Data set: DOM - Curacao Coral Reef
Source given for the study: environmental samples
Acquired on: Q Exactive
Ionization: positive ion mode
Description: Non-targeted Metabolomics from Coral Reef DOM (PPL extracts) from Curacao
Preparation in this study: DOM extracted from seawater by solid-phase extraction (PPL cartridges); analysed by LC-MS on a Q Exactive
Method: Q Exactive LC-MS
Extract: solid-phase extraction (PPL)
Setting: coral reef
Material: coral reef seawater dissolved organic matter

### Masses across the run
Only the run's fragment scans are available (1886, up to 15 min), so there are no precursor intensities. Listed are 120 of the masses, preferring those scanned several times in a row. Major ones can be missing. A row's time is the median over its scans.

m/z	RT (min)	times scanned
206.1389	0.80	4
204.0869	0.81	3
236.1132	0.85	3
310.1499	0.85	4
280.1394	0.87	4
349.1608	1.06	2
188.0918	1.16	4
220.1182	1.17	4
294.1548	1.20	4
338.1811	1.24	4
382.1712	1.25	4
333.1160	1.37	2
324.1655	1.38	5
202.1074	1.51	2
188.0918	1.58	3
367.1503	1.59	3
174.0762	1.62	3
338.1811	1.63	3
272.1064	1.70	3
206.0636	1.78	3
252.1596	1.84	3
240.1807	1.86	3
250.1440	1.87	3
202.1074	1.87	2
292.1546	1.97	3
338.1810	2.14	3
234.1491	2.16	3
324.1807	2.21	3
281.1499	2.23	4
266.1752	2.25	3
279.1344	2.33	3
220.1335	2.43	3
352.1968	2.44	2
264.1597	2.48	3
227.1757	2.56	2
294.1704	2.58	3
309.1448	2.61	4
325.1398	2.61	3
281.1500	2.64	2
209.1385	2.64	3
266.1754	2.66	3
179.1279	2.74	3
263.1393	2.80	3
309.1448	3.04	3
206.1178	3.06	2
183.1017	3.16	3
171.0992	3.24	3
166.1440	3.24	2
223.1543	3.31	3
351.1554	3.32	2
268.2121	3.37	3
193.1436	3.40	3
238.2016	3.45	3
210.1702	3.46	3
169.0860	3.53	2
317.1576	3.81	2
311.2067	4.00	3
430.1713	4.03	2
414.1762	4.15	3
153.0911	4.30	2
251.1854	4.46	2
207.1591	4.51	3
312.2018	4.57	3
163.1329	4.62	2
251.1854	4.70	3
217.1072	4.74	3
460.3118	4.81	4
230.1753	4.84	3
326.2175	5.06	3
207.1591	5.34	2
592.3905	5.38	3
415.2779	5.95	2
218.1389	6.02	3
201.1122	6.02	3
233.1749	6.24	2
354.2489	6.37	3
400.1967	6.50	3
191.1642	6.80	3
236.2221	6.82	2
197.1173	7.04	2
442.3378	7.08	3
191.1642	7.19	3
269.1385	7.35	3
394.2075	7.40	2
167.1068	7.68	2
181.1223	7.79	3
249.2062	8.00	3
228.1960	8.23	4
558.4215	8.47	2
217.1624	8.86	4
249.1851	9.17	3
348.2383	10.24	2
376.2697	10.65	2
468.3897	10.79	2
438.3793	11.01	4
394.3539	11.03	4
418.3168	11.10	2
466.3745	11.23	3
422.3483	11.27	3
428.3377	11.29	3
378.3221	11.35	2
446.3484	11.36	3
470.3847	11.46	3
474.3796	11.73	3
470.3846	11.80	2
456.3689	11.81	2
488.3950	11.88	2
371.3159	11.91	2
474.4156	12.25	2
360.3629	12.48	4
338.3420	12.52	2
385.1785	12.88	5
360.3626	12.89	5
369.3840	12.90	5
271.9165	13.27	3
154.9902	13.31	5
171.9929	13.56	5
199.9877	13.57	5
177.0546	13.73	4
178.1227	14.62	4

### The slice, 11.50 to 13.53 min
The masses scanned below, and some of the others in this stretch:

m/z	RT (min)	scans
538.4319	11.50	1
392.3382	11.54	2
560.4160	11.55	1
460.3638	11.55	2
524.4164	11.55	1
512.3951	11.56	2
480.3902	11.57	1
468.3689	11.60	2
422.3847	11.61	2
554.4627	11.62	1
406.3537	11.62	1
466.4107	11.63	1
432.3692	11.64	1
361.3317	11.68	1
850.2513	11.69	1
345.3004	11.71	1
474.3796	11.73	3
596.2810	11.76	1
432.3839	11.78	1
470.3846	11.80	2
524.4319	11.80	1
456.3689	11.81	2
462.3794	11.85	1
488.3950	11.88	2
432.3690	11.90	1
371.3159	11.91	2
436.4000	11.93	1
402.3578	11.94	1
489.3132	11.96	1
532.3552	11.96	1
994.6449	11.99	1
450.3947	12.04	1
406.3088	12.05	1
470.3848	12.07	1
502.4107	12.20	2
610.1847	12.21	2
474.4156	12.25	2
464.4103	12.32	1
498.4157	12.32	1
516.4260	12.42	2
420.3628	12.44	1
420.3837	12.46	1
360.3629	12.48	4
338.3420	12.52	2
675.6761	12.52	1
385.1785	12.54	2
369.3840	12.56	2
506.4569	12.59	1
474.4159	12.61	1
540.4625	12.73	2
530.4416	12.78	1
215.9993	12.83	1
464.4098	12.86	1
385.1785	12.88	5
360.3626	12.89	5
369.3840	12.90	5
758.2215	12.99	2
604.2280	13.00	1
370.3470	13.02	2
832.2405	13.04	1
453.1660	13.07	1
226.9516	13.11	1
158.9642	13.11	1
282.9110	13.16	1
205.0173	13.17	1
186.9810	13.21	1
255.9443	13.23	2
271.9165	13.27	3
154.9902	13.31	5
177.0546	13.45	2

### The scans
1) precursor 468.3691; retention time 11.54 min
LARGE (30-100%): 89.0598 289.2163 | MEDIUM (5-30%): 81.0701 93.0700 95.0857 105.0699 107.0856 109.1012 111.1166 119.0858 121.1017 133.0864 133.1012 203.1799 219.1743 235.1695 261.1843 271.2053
Ion formula probably C27H50NO5+. Another ion of the same compound would help confirm this. Estimated probability 0.78.
Fragment ions:
235.1695 = C15H23O2+
219.1743 = C15H23O+
203.1799 = C15H23+
133.1012 = C10H13+
121.1017 = C9H13+
119.0858 = C9H11+
111.1166 = C8H15+
109.1012 = C8H13+
107.0856 = C8H11+
105.0699 = C8H9+
95.0857 = C7H11+
93.0700 = C7H9+
81.0701 = C6H9+

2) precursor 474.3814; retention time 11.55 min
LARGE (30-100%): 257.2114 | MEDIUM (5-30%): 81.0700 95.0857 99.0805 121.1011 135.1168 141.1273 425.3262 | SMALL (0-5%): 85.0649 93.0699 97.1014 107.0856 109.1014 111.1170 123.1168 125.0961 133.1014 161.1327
Fragments with one fitting formula: 141.1273 C9H17O+, 135.1168 C10H15+, 121.1011 C9H13+, 99.0805 C6H11O+, 95.0857 C7H11+, 81.0700 C6H9+.

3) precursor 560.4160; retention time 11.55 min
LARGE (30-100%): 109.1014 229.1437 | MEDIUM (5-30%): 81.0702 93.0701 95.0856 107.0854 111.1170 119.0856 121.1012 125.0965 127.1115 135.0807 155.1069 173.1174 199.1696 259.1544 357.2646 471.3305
Likely formula C30H54O8 ([M+NH4]+, ion C30H58NO8+). Estimated probability 0.85.
Fragment ions:
471.3305 = C26H47O7+
259.1544 = C13H23O5+
229.1437 = C12H21O4+
199.1696 = C12H23O2+
173.1174 = C9H17O3+
155.1069 = C9H15O2+
135.0807 = C9H11O+
127.1115 = C8H15O+
125.0965 = C8H13O+
121.1012 = C9H13+
119.0856 = C9H11+
111.1170 = C8H15+
109.1014 = C8H13+
107.0854 = C8H11+
95.0856 = C7H11+
93.0701 = C7H9+
81.0702 = C6H9+

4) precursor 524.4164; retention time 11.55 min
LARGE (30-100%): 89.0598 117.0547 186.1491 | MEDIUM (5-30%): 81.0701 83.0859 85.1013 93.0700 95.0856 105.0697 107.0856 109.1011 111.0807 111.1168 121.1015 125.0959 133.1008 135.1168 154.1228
Ion formula probably C27H58NO8+. Another ion of the same compound would help confirm this. Estimated probability 0.78.
Fragment ions:
186.1491 = C10H20NO2+
154.1228 = C9H16NO+
135.1168 = C10H15+
133.1008 = C10H13+
125.0959 = C8H13O+
121.1015 = C9H13+
117.0547 = C5H9O3+
111.1168 = C8H15+
111.0807 = C7H11O+
109.1011 = C8H13+
107.0856 = C8H11+
105.0697 = C8H9+
95.0856 = C7H11+
93.0700 = C7H9+
85.1013 = C6H13+
83.0859 = C6H11+
81.0701 = C6H9+

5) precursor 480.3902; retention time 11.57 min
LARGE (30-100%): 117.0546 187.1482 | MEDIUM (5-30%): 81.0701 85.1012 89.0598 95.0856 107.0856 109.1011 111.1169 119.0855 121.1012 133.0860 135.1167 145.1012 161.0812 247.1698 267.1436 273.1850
Likely formula C25H50O7 ([M+NH4]+, ion C25H54NO7+). This scan alone may not settle the call. Estimated probability 0.86.
Fragment ions:
267.1436 = C11H23O7+
247.1698 = C16H23O2+
187.1482 = C14H19+
161.0812 = C7H13O4+
145.1012 = C11H13+
135.1167 = C10H15+
121.1012 = C9H13+
119.0855 = C9H11+
117.0546 = C5H9O3+
111.1169 = C8H15+
109.1011 = C8H13+
107.0856 = C8H11+
95.0856 = C7H11+
85.1012 = C6H13+
81.0701 = C6H9+
Possible structures for C25H50O7 [M+NH4]+ (probability):
C=CCOCCOCCOCCOCCOCCOCCOCCCCCCCCCC, p=0.10
not listed, p=0.90

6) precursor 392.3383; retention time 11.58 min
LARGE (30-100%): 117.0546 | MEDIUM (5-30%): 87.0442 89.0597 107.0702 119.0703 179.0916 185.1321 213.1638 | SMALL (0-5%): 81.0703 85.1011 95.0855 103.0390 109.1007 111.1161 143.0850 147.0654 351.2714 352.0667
Tentative formulas, best first: C21H46NO5+, score 0.38. Fragments with one fitting formula: 119.0703 C5H11O3+, 117.0546 C5H9O3+, 107.0702 C4H11O3+, 89.0597 C4H9O2+, 87.0442 C4H7O2+.

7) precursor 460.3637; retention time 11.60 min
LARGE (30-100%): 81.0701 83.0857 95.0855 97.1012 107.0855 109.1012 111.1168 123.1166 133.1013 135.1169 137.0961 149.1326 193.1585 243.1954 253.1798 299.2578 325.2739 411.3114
Ion formula probably C25H50NO6+. Estimated probability 0.59.
Fragment ions:
411.3114 = C24H43O5+
325.2739 = C20H37O3+
299.2578 = C18H35O3+
253.1798 = C15H25O3+
243.1954 = C14H27O3+
193.1585 = C13H21O+
149.1326 = C11H17+
137.0961 = C9H13O+
135.1169 = C10H15+
133.1013 = C10H13+
123.1166 = C9H15+
111.1168 = C8H15+
109.1012 = C8H13+
107.0855 = C8H11+
97.1012 = C7H13+
95.0855 = C7H11+
83.0857 = C6H11+
81.0701 = C6H9+

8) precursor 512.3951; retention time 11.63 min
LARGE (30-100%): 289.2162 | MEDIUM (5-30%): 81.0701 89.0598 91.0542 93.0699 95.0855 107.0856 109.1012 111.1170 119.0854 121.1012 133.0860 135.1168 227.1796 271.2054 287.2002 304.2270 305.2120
Likely formula C29H50O6 ([M+NH4]+, ion C29H54NO6+). This scan alone may not settle the call. Estimated probability 0.91.
Fragment ions:
271.2054 = C19H27O+
227.1796 = C17H23+
135.1168 = C10H15+
121.1012 = C9H13+
119.0854 = C9H11+
111.1170 = C8H15+
109.1012 = C8H13+
107.0856 = C8H11+
95.0855 = C7H11+
93.0699 = C7H9+
91.0542 = C7H7+
81.0701 = C6H9+

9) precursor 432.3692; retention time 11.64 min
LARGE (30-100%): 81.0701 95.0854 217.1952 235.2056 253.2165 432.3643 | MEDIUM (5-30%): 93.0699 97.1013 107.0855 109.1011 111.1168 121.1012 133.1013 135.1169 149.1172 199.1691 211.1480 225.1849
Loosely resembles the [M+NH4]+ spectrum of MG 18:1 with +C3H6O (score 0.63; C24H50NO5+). Tentative formulas, best first: C24H50NO5+, score 0.64. Assuming C24H50NO5+: fragment formulas: 235.2056 C16H27O+, 225.1849 C14H25O2+, 217.1952 C16H25+, 211.1480 C16H19+, 199.1691 C12H23O2+, 149.1172 C7H17O3+, 135.1169 C10H15+, 133.1013 C10H13+, 121.1012 C9H13+, 111.1168 C8H15+, 109.1011 C8H13+, 107.0855 C8H11+, 97.1013 C7H13+, 95.0854 C7H11+, 93.0699 C7H9+, 81.0701 C6H9+.

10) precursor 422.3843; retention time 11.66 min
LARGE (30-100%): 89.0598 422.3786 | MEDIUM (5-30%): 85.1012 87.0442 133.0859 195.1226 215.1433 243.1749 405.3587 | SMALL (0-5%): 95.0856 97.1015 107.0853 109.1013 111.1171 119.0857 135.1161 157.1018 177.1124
Fragments with one fitting formula: 133.0859 C6H13O3+, 119.0857 C9H11+, 111.1171 C8H15+, 109.1013 C8H13+, 107.0853 C8H11+, 97.1015 C7H13+, 95.0856 C7H11+, 89.0598 C4H9O2+, 87.0442 C4H7O2+, 85.1012 C6H13+. Commonly read as 133.0859 (polyethylene glycol unit), 89.0598 (polyethylene glycol unit), though other structures fit.

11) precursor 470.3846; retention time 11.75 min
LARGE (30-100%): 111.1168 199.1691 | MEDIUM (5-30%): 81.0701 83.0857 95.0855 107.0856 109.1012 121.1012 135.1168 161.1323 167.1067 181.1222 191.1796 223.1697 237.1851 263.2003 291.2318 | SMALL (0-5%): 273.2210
Likely formula C27H48O5 ([M+NH4]+, ion C27H52NO5+). Estimated probability 0.85.
Fragment ions:
237.1851 = C15H25O2+
223.1697 = C14H23O2+
199.1691 = C12H23O2+
191.1796 = C14H23+
181.1222 = C11H17O2+
167.1067 = C10H15O2+
161.1323 = C12H17+
135.1168 = C10H15+
121.1012 = C9H13+
111.1168 = C8H15+
109.1012 = C8H13+
107.0856 = C8H11+
95.0855 = C7H11+
83.0857 = C6H11+
81.0701 = C6H9+

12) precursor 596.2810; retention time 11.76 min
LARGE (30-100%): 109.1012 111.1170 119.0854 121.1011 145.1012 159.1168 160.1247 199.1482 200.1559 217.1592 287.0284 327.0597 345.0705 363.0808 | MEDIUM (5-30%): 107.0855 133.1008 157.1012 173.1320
Fragments with one fitting formula: 173.1320 C13H17+, 159.1168 C12H15+, 157.1012 C12H13+, 145.1012 C11H13+, 133.1008 C10H13+, 121.1011 C9H13+, 119.0854 C9H11+, 111.1170 C8H15+, 109.1012 C8H13+, 107.0855 C8H11+.

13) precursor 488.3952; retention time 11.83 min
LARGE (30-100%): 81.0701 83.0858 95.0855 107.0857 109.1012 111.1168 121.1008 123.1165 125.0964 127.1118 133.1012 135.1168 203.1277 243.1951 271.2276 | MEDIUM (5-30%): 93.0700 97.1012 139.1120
Likely formula C27H50O6 ([M+NH4]+, ion C27H54NO6+). This scan alone may not settle the call. Estimated probability 0.89.
Fragment ions:
271.2276 = C16H31O3+
243.1951 = C14H27O3+
203.1277 = C10H19O4+
139.1120 = C9H15O+
135.1168 = C10H15+
133.1012 = C10H13+
127.1118 = C8H15O+
125.0964 = C8H13O+
123.1165 = C9H15+
121.1008 = C9H13+
111.1168 = C8H15+
109.1012 = C8H13+
107.0857 = C8H11+
97.1012 = C7H13+
95.0855 = C7H11+
93.0700 = C7H9+
83.0858 = C6H11+
81.0701 = C6H9+

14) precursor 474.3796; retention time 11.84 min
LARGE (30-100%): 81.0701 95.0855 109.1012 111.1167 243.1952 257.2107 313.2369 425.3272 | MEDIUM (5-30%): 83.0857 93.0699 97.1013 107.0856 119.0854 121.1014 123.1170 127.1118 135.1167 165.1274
Likely formula C26H48O6 ([M+NH4]+, ion C26H52NO6+). This scan alone may not settle the call. Estimated probability 0.86.
Fragment ions:
425.3272 = C25H45O5+
313.2369 = C18H33O4+
257.2107 = C15H29O3+
243.1952 = C14H27O3+
165.1274 = C11H17O+
135.1167 = C10H15+
127.1118 = C8H15O+
123.1170 = C9H15+
121.1014 = C9H13+
119.0854 = C9H11+
111.1167 = C8H15+
109.1012 = C8H13+
107.0856 = C8H11+
97.1013 = C7H13+
95.0855 = C7H11+
93.0699 = C7H9+
83.0857 = C6H11+
81.0701 = C6H9+

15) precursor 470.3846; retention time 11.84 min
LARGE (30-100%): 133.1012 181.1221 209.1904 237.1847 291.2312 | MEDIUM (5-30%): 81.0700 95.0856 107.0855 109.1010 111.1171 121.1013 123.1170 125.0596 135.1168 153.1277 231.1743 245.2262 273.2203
Ion formula probably C27H52NO5+. Estimated probability 0.55.
Fragment ions:
245.2262 = C18H29+
237.1847 = C15H25O2+
231.1743 = C16H23O+
209.1904 = C14H25O+
181.1221 = C11H17O2+
153.1277 = C10H17O+
135.1168 = C10H15+
133.1012 = C10H13+
125.0596 = C7H9O2+
123.1170 = C9H15+
121.1013 = C9H13+
111.1171 = C8H15+
109.1010 = C8H13+
107.0855 = C8H11+
95.0856 = C7H11+
81.0700 = C6H9+

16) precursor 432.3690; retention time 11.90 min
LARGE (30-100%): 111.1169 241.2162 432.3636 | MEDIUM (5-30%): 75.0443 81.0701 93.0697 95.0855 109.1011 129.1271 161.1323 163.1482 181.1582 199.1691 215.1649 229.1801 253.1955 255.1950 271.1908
Tentative formulas, best first: C24H50NO5+, score 0.78. Assuming C24H50NO5+: peaks explained: 241.2162 C15H29O2+, 229.1801 C13H25O3+, 215.1649 C12H23O3+, 199.1691 C12H23O2+, 181.1582 C12H21O+, 163.1482 C12H19+, 161.1323 C12H17+, 129.1271 C8H17O+, 111.1169 C8H15+, 109.1011 C8H13+, 95.0855 C7H11+, 93.0697 C7H9+, 81.0701 C6H9+, 75.0443 C3H7O2+.

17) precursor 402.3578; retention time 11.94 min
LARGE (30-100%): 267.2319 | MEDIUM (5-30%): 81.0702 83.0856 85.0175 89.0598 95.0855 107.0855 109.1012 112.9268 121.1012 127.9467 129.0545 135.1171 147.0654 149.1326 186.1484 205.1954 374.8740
Ion formula C23H48NO4+; adduct and structure open. Estimated probability 0.96. Likely class: Fatty Acyls. This scan alone may not settle the call.
Fragment ions:
205.1954 = C15H25+
186.1484 = C10H20NO2+
149.1326 = C11H17+
147.0654 = C6H11O4+
135.1171 = C10H15+
129.0545 = C6H9O3+
121.1012 = C9H13+
109.1012 = C8H13+
107.0855 = C8H11+
95.0855 = C7H11+
83.0856 = C6H11+
81.0702 = C6H9+

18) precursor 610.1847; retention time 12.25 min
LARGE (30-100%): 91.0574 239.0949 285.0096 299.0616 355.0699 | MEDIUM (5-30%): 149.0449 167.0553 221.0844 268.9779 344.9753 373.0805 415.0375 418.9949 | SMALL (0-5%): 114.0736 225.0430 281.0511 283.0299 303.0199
Reads as siloxane background ion. Estimated probability 0.95.

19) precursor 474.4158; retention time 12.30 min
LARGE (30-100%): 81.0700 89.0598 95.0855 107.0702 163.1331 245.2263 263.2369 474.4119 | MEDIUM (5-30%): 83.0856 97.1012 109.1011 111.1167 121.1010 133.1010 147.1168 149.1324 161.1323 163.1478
Likely formula C27H52O5 ([M+NH4]+, ion C27H56NO5+). Estimated probability 0.87.
Fragment ions:
474.4119 = C27H56NO5+ precursor
245.2263 = C18H29+
163.1478 = C12H19+
163.1331 = C8H19O3+
161.1323 = C12H17+
149.1324 = C11H17+
147.1168 = C11H15+
133.1010 = C10H13+
121.1010 = C9H13+
111.1167 = C8H15+
109.1011 = C8H13+
107.0702 = C4H11O3+
97.1012 = C7H13+
95.0855 = C7H11+
83.0856 = C6H11+
81.0700 = C6H9+

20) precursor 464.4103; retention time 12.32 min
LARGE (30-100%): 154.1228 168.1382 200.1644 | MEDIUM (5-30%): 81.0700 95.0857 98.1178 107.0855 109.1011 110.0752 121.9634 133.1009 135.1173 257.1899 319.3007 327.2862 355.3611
Likely formula C29H53NO3 ([M+H]+, ion C29H54NO3+). Estimated probability 0.84.
Fragment ions:
200.1644 = C11H22NO2+
168.1382 = C10H18NO+
154.1228 = C9H16NO+
135.1173 = C10H15+
133.1009 = C10H13+
109.1011 = C8H13+
107.0855 = C8H11+
95.0857 = C7H11+
81.0700 = C6H9+

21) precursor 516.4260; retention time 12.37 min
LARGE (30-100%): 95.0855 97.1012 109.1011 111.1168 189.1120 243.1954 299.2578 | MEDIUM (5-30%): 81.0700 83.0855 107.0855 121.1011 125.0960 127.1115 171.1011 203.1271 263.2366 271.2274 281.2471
Likely formula C29H54O6 ([M+NH4]+, ion C29H58NO6+). Estimated probability 0.93. Likely class: Fatty Acyls. This scan alone may not settle the call.
Fragment ions:
299.2578 = C18H35O3+
281.2471 = C18H33O2+
271.2274 = C16H31O3+
263.2366 = C18H31O+
243.1954 = C14H27O3+
203.1271 = C10H19O4+
189.1120 = C9H17O4+
171.1011 = C9H15O3+
127.1115 = C8H15O+
125.0960 = C8H13O+
121.1011 = C9H13+
111.1168 = C8H15+
109.1011 = C8H13+
107.0855 = C8H11+
97.1012 = C7H13+
95.0855 = C7H11+
83.0855 = C6H11+
81.0700 = C6H9+

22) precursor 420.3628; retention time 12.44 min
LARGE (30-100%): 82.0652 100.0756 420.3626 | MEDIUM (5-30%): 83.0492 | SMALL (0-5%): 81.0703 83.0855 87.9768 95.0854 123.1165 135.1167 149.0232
Fragments with one fitting formula: 100.0756 C5H10NO+, 83.0492 C5H7O+, 82.0652 C5H8N+.

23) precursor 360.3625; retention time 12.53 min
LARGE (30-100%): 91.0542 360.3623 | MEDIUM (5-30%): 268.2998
[M]+ of C25H46N: Cetalkonium, CCCCCCCCCCCCCCCC[N+](C)(C)Cc1ccccc1, or an isomer much like it. Estimated probability 0.97.
Fragment ions:
360.3623 = C25H46N+ precursor
268.2998 = C18H38N+
91.0542 = C7H7+

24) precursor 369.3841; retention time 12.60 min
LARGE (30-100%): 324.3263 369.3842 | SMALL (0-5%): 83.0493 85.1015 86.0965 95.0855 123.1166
Likely Stearamidopropyl dimethylamine, CCCCCCCCCCCCCCCCCC(=O)NCCCN(C)C or a close isomer (C23H48N2O, [M+H]+). Estimated probability 0.81. Likely class: Fatty Acyls.
Fragment ions:
369.3842 = C23H49N2O+ precursor
324.3263 = C21H42NO+

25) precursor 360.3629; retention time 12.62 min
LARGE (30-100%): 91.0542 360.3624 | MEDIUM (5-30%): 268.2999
[M]+ of C25H46N: Cetalkonium, CCCCCCCCCCCCCCCC[N+](C)(C)Cc1ccccc1, or an isomer much like it. Estimated probability 0.97.
Fragment ions:
360.3624 = C25H46N+ precursor
268.2999 = C18H38N+
91.0542 = C7H7+

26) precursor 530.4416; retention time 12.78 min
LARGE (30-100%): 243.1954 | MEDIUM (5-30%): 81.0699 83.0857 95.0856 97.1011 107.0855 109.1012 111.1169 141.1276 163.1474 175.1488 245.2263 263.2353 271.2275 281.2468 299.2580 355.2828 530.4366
Ion formula probably C30H60NO6+. This scan alone may not settle the call. Estimated probability 0.79.
Fragment ions:
530.4366 = C30H60NO6+ precursor
299.2580 = C18H35O3+
281.2468 = C18H33O2+
271.2275 = C16H31O3+
245.2263 = C18H29+
243.1954 = C14H27O3+
175.1488 = C13H19+
163.1474 = C12H19+
141.1276 = C9H17O+
111.1169 = C8H15+
109.1012 = C8H13+
107.0855 = C8H11+
97.1011 = C7H13+
95.0856 = C7H11+
83.0857 = C6H11+
81.0699 = C6H9+

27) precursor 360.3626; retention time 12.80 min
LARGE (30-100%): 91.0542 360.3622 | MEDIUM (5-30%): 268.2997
[M]+ of C25H46N: Cetalkonium, CCCCCCCCCCCCCCCC[N+](C)(C)Cc1ccccc1, or an isomer much like it. Estimated probability 0.97.
Fragment ions:
360.3622 = C25H46N+ precursor
268.2997 = C18H38N+
91.0542 = C7H7+

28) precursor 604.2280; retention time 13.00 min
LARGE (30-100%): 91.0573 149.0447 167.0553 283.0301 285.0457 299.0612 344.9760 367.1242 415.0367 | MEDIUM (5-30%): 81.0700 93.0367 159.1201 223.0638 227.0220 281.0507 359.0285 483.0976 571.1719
Fragments with one fitting formula: 149.0447 C5H9O5+, 81.0700 C6H9+.

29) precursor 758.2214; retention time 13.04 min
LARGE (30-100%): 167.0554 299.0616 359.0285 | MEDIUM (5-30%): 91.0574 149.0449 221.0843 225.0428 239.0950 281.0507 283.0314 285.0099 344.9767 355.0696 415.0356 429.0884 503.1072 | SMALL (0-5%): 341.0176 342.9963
Reads as siloxane background ion. Estimated probability 0.95.

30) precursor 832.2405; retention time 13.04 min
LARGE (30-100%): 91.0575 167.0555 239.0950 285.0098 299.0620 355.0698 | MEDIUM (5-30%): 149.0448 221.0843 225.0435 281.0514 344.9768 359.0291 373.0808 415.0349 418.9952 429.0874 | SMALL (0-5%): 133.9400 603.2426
Reads as siloxane background ion. Estimated probability 0.95.

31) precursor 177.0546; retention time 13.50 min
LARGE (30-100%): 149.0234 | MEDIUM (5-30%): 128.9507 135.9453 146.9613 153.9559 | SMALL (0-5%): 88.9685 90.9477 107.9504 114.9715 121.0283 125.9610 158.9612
Tentatively Monoethyl phthalate, CCOC(=O)c1ccccc1C(=O)O (C10H10O4, [M+H-H2O]+). Estimated probability 0.56.
Fragment ions:
149.0234 = C8H5O3+
121.0283 = C7H5O2+
Possible structures for C10H10O4 [M+H-H2O]+ (probability):
Monoethyl phthalate, CCOC(=O)c1ccccc1C(=O)O, p=0.56
not listed, p=0.44

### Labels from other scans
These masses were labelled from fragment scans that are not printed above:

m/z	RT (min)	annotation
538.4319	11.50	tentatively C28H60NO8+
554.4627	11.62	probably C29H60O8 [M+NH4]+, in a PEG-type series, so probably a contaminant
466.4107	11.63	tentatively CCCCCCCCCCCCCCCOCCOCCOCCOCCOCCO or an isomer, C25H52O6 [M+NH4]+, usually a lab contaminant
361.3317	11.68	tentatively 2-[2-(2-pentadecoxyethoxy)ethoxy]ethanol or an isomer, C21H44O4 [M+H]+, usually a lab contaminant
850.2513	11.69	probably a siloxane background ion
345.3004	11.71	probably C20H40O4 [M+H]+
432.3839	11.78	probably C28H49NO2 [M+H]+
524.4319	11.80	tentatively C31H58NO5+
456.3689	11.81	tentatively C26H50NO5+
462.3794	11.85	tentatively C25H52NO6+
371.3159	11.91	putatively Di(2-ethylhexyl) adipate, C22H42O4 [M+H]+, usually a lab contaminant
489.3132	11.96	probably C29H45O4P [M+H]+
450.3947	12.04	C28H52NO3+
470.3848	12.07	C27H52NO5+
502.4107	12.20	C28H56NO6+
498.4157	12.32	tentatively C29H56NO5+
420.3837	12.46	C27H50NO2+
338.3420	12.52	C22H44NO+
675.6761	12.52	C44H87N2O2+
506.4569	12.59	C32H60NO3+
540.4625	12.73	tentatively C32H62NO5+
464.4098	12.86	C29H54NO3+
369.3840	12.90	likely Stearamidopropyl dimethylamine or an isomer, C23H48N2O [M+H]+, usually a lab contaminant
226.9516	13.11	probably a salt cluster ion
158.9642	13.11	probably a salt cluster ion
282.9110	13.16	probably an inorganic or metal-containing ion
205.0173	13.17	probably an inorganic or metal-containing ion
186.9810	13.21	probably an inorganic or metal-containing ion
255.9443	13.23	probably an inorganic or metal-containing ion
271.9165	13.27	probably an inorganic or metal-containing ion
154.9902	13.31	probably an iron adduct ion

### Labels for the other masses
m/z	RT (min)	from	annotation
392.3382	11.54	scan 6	no label
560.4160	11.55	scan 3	probably C30H54O8 [M+NH4]+
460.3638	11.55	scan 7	tentatively C25H50NO6+
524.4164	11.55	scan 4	tentatively C27H58NO8+
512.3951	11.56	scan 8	probably C29H50O6 [M+NH4]+
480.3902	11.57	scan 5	probably C25H50O7 [M+NH4]+
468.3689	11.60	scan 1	tentatively C27H50NO5+
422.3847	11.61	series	likely an ethoxylated polymer, in a series with steps of C2H4O
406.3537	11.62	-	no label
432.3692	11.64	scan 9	no label
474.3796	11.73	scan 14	probably C26H48O6 [M+NH4]+
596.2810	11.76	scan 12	no label
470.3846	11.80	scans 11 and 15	probably C27H48O5 [M+NH4]+
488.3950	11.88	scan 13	probably C27H50O6 [M+NH4]+
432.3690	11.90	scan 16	no label
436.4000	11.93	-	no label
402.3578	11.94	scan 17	probably C23H48NO4+
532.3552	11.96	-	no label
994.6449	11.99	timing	probably [2M+NH4]+ of the molecule that gives 489.3132 (C29H45O4P)
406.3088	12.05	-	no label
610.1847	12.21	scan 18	probably a siloxane background ion
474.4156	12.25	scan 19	probably C27H52O5 [M+NH4]+
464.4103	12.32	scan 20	probably C29H53NO3 [M+H]+
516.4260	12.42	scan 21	probably C29H54O6 [M+NH4]+
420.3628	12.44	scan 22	no label
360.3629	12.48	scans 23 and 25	Cetalkonium or an isomer, C25H46N [M]+, usually a lab contaminant
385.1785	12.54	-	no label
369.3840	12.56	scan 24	likely Stearamidopropyl dimethylamine or an isomer, C23H48N2O [M+H]+, usually a lab contaminant
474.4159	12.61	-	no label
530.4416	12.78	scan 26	tentatively C30H60NO6+
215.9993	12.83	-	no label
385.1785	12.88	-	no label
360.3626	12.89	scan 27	Cetalkonium or an isomer, C25H46N [M]+, usually a lab contaminant
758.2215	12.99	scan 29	probably a siloxane background ion
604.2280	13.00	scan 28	no label
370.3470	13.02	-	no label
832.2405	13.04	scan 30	probably a siloxane background ion
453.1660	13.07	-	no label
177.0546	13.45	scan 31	tentatively Monoethyl phthalate, C10H10O4 [M+H-H2O]+, usually a lab contaminant

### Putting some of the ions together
- At 11.96 min, 2 masses probably come from one molecule, C29H45O4P: 489.3132 [M+H]+ and 994.6449 [2M+NH4]+.